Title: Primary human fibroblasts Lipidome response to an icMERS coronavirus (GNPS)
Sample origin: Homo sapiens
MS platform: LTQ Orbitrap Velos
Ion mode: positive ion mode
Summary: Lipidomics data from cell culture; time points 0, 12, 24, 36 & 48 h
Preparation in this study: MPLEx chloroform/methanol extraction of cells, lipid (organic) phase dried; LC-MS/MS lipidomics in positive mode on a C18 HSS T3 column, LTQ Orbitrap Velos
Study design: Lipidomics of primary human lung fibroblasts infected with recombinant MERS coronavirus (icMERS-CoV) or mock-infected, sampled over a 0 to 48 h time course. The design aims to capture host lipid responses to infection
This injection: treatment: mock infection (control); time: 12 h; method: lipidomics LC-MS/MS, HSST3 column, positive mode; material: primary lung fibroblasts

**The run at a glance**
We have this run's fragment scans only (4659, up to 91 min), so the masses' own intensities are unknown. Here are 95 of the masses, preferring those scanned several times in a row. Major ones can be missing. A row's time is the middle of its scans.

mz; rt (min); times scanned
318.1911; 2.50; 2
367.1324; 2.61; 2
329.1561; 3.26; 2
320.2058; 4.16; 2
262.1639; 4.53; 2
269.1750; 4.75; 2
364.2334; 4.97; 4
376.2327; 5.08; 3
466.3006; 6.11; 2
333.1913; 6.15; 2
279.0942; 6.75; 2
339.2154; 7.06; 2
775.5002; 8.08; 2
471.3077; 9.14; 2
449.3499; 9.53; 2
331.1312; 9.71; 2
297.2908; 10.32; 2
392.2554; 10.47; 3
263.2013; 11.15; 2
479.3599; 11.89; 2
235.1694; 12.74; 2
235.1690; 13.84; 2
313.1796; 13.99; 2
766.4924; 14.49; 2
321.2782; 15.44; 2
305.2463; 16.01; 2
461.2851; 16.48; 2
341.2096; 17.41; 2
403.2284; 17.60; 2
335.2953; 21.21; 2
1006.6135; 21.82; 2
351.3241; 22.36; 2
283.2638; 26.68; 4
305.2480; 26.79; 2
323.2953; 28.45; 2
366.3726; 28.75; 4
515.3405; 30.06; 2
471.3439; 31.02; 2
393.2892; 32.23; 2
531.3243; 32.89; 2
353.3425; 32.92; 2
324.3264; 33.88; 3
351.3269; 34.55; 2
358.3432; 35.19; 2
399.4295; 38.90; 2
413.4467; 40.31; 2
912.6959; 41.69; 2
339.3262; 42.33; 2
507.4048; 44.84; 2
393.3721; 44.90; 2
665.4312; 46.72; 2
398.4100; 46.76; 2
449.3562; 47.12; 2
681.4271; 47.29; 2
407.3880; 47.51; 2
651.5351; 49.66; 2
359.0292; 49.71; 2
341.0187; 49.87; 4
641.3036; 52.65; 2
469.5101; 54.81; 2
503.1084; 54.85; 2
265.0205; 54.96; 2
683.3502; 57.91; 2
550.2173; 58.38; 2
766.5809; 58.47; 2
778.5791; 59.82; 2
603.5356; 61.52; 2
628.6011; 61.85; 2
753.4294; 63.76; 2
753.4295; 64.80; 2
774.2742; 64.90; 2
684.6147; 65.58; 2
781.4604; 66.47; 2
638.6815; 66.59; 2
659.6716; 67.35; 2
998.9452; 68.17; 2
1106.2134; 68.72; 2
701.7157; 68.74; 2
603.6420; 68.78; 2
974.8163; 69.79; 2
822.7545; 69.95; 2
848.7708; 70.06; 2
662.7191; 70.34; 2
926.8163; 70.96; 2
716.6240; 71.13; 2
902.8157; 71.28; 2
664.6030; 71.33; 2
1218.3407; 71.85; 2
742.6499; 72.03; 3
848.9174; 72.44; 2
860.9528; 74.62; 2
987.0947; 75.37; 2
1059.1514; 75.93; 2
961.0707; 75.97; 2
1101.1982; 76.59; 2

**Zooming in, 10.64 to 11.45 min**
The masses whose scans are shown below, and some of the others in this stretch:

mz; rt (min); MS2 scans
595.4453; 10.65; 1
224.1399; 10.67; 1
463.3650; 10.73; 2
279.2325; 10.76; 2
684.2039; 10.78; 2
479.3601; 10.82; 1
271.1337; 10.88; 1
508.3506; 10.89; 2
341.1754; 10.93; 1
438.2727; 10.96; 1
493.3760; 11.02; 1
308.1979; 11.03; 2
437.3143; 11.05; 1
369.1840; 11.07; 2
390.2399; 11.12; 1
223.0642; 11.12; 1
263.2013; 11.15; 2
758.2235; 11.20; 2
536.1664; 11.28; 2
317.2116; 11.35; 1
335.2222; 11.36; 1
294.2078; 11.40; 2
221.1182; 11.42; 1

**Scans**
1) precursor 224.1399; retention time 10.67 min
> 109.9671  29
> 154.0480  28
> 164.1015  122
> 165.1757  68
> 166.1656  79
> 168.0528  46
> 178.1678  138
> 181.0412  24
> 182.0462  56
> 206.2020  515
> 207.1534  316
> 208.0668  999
Ion formula probably C11H18N3O2+. A better scan would help confirm this. Much of the strong signal is not assigned to this ion.

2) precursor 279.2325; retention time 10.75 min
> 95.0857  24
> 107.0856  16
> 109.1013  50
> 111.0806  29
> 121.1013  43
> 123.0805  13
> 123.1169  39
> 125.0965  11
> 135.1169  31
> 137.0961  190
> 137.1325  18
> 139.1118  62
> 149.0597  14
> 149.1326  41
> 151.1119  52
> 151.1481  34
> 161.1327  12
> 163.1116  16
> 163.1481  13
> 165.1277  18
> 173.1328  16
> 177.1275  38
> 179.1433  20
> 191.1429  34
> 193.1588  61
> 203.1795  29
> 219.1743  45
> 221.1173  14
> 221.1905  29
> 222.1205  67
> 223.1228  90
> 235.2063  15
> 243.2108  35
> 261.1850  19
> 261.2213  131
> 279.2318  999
Ion formula C18H31O2+; adduct and structure open.
Assigned peaks:
279.2318 = C18H31O2+ (precursor)
261.2213 = C18H29O+ (H2O lost)
243.2108 = C18H27+ (2 H2O lost)
235.2063 = C16H27O+ (C2H4O lost)
221.1905 = C15H25O+ (C3H6O lost)
219.1743 = C15H23O+ (C3H8O lost)
203.1795 = C15H23+ (C3H8O2 lost)
193.1588 = C13H21O+ (C5H10O lost)
191.1429 = C13H19O+ (C5H12O lost)
179.1433 = C12H19O+
177.1275 = C12H17O+
165.1277 = C11H17O+
163.1481 = C12H19+
163.1116 = C11H15O+
161.1327 = C12H17+
151.1481 = C11H19+
151.1119 = C10H15O+
149.1326 = C11H17+
139.1118 = C9H15O+
137.1325 = C10H17+
137.0961 = C9H13O+
135.1169 = C10H15+
125.0965 = C8H13O+
123.1169 = C9H15+
123.0805 = C8H11O+
121.1013 = C9H13+
111.0806 = C7H11O+
109.1013 = C8H13+
107.0856 = C8H11+
95.0857 = C7H11+

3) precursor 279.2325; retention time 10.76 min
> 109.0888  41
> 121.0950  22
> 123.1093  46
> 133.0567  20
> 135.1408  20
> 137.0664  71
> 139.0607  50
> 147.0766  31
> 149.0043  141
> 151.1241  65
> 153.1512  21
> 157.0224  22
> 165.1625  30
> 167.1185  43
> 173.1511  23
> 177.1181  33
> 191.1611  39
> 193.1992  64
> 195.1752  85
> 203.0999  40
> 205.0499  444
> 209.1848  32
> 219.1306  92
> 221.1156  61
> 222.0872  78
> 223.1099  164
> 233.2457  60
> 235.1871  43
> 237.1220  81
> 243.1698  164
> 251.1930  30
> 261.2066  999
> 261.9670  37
Ion formula C18H31O2+; adduct and structure open. A better scan would help confirm this. Much of the strong signal is not assigned to this ion.

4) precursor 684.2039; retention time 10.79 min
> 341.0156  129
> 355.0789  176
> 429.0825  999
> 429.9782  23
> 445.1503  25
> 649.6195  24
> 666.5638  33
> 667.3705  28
Likely siloxane background ion. A better scan would help confirm this.

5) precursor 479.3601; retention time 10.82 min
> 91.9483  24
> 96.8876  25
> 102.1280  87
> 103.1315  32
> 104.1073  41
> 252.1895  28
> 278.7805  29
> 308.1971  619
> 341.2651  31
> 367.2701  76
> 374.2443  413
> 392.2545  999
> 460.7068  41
By mass alone: 102.1280 C6H16N+. Tentative formulas, best first: C26H47N4O4+, score 0.09. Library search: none.

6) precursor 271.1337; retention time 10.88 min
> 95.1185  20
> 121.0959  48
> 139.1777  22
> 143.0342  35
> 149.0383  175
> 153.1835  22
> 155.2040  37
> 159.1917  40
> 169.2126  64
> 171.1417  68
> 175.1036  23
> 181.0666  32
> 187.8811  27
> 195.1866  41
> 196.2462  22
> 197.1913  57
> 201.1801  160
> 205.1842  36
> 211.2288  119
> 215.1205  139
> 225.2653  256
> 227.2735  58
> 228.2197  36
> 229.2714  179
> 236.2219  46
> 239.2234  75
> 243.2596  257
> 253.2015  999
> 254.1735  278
Ion formula probably C17H19O3+. A better scan would help confirm this. Much of the strong signal is not assigned to this ion.

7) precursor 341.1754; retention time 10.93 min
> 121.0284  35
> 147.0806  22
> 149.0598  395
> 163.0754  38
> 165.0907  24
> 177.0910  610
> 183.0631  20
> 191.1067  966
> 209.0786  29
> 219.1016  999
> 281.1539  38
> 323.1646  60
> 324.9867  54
Ion formula C21H25O4+; adduct and structure open. Class: Organooxygen compounds.
Assigned peaks:
323.1646 = C21H23O3+ (H2O lost)
219.1016 = C13H15O3+
191.1067 = C12H15O2+
177.0910 = C11H13O2+
149.0598 = C9H9O2+

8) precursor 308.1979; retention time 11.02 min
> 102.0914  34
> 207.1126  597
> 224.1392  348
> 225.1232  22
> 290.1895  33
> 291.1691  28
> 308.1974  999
Ion formula C16H26N3O3+; adduct and structure open.
Assigned peaks:
308.1974 = C16H26N3O3+ (precursor)
291.1691 = C16H23N2O3+ (NH3 lost)
224.1392 = C11H18N3O2+ (C5H8O lost)
207.1126 = C11H15N2O2+
102.0914 = C5H12NO+

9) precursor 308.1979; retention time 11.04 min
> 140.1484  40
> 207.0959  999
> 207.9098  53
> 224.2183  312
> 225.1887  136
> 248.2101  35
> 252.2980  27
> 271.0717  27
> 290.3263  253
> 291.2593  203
Ion formula C16H26N3O3+; adduct and structure open. A better scan would help confirm this. Much of the strong signal is not assigned to this ion.

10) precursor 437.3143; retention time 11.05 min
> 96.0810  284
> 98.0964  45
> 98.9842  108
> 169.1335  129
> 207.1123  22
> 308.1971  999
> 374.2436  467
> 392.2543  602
Ion formula probably C23H41N4O4+.
Assigned peaks:
392.2543 = C21H34N3O4+ (C2H7N lost)
374.2436 = C21H32N3O3+
308.1971 = C16H26N3O3+
169.1335 = C9H17N2O+
98.0964 = C6H12N+
96.0810 = C6H10N+

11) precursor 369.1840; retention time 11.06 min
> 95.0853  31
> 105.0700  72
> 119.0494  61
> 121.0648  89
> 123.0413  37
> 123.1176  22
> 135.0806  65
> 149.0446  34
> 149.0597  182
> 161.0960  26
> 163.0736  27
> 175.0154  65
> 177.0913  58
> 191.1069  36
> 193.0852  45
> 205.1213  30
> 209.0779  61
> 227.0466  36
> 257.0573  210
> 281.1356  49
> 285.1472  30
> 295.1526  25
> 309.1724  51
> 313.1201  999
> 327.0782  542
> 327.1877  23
Ion formula probably C21H25N2O4+. A better scan would help confirm this.
Assigned peaks:
313.1201 = C17H17N2O4+ (C4H8 lost)
257.0573 = C13H9N2O4+
193.0852 = C11H13O3+
177.0913 = C11H13O2+
149.0597 = C9H9O2+
135.0806 = C9H11O+
121.0648 = C8H9O+
119.0494 = C8H7O+
105.0700 = C8H9+

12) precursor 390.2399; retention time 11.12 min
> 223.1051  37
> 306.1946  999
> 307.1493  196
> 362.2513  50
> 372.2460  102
Ion formula probably C21H32N3O4+. A better scan would help confirm this.

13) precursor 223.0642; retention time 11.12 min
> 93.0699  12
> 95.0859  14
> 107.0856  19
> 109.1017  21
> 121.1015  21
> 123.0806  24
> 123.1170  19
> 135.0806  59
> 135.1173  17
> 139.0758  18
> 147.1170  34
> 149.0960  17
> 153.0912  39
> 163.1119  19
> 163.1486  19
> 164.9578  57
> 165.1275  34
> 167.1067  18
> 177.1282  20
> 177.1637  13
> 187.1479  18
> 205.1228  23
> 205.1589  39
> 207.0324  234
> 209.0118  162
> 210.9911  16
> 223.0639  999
By mass alone: 107.0856 C8H11+, 95.0859 C7H11+, 93.0699 C7H9+. No confident formula. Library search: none.

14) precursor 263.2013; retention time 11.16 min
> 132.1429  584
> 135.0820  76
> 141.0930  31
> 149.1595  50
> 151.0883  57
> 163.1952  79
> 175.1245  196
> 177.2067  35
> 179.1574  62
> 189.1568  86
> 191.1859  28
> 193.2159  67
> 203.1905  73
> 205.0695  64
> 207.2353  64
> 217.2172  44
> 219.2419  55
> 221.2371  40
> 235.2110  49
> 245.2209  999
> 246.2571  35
Ion formula C17H27O2+; adduct and structure open. A better scan would help confirm this. Much of the strong signal is not assigned to this ion.

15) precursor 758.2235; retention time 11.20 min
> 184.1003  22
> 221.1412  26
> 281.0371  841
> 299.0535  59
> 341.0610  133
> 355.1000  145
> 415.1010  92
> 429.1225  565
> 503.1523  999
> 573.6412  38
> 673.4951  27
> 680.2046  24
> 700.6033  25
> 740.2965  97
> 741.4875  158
Likely siloxane background ion. A better scan would help confirm this.

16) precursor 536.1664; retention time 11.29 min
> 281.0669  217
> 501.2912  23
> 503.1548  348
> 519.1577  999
Likely siloxane background ion. A better scan would help confirm this.

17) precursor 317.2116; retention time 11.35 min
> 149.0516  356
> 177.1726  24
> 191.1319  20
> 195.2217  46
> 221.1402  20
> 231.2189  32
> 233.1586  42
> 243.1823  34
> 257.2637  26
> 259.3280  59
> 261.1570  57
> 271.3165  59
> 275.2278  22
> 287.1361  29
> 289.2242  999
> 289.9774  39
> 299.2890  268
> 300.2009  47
Ion formula C20H29O3+; adduct and structure open. A better scan would help confirm this. Much of the strong signal is not assigned to this ion.

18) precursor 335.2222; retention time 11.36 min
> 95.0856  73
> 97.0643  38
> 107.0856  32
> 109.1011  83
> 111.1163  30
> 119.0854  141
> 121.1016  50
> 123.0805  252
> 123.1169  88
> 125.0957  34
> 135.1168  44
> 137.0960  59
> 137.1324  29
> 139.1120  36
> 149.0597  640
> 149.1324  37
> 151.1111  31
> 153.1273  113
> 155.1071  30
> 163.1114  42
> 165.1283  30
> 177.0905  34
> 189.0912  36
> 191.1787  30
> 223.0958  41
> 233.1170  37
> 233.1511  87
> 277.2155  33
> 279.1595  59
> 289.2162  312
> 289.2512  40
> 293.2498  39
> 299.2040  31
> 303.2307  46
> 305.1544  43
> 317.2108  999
Ion formula probably C20H31O4+.
Assigned peaks:
317.2108 = C20H29O3+ (H2O lost)
289.2162 = C19H29O2+ (CH2O2 lost)
279.1595 = C16H23O4+ (C4H8 lost)
223.0958 = C12H15O4+
163.1114 = C11H15O+
153.1273 = C10H17O+
149.0597 = C9H9O2+
137.0960 = C9H13O+
135.1168 = C10H15+
123.1169 = C9H15+
123.0805 = C8H11O+
121.1016 = C9H13+
119.0854 = C9H11+
109.1011 = C8H13+
95.0856 = C7H11+

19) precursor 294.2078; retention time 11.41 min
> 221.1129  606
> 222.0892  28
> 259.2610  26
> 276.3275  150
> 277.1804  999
Ion formula probably C17H28NO3+.
Assigned peaks:
277.1804 = C17H25O3+ (NH3 lost)

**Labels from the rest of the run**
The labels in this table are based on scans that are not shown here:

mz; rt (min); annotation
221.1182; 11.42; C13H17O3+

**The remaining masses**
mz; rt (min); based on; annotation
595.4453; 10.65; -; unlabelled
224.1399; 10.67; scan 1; tentatively C11H18N3O2+ (the spectrum may be mixed)
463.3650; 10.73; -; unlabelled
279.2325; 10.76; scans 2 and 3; C18H31O2+
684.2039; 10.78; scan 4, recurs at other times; probably a siloxane background ion (perhaps background, or a peak's tail)
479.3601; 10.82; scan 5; unlabelled
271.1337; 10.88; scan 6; tentatively C17H19O3+ (the spectrum may be mixed)
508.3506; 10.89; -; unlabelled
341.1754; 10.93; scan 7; C21H25O4+
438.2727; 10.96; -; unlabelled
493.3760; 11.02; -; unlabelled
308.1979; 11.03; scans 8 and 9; C16H26N3O3+
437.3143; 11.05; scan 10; tentatively C23H41N4O4+
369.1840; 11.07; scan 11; tentatively C21H25N2O4+
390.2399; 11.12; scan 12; tentatively C21H32N3O4+
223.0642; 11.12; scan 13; unlabelled
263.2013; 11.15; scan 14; probably C17H27O2+ (the spectrum may be mixed)
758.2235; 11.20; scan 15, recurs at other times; probably a siloxane background ion (perhaps background, or a peak's tail)
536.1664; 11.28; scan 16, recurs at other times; probably a siloxane background ion (perhaps background, or a peak's tail)
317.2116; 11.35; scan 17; probably C20H29O3+ (the spectrum may be mixed)
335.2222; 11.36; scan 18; tentatively C20H31O4+
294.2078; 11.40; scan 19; tentatively C17H28NO3+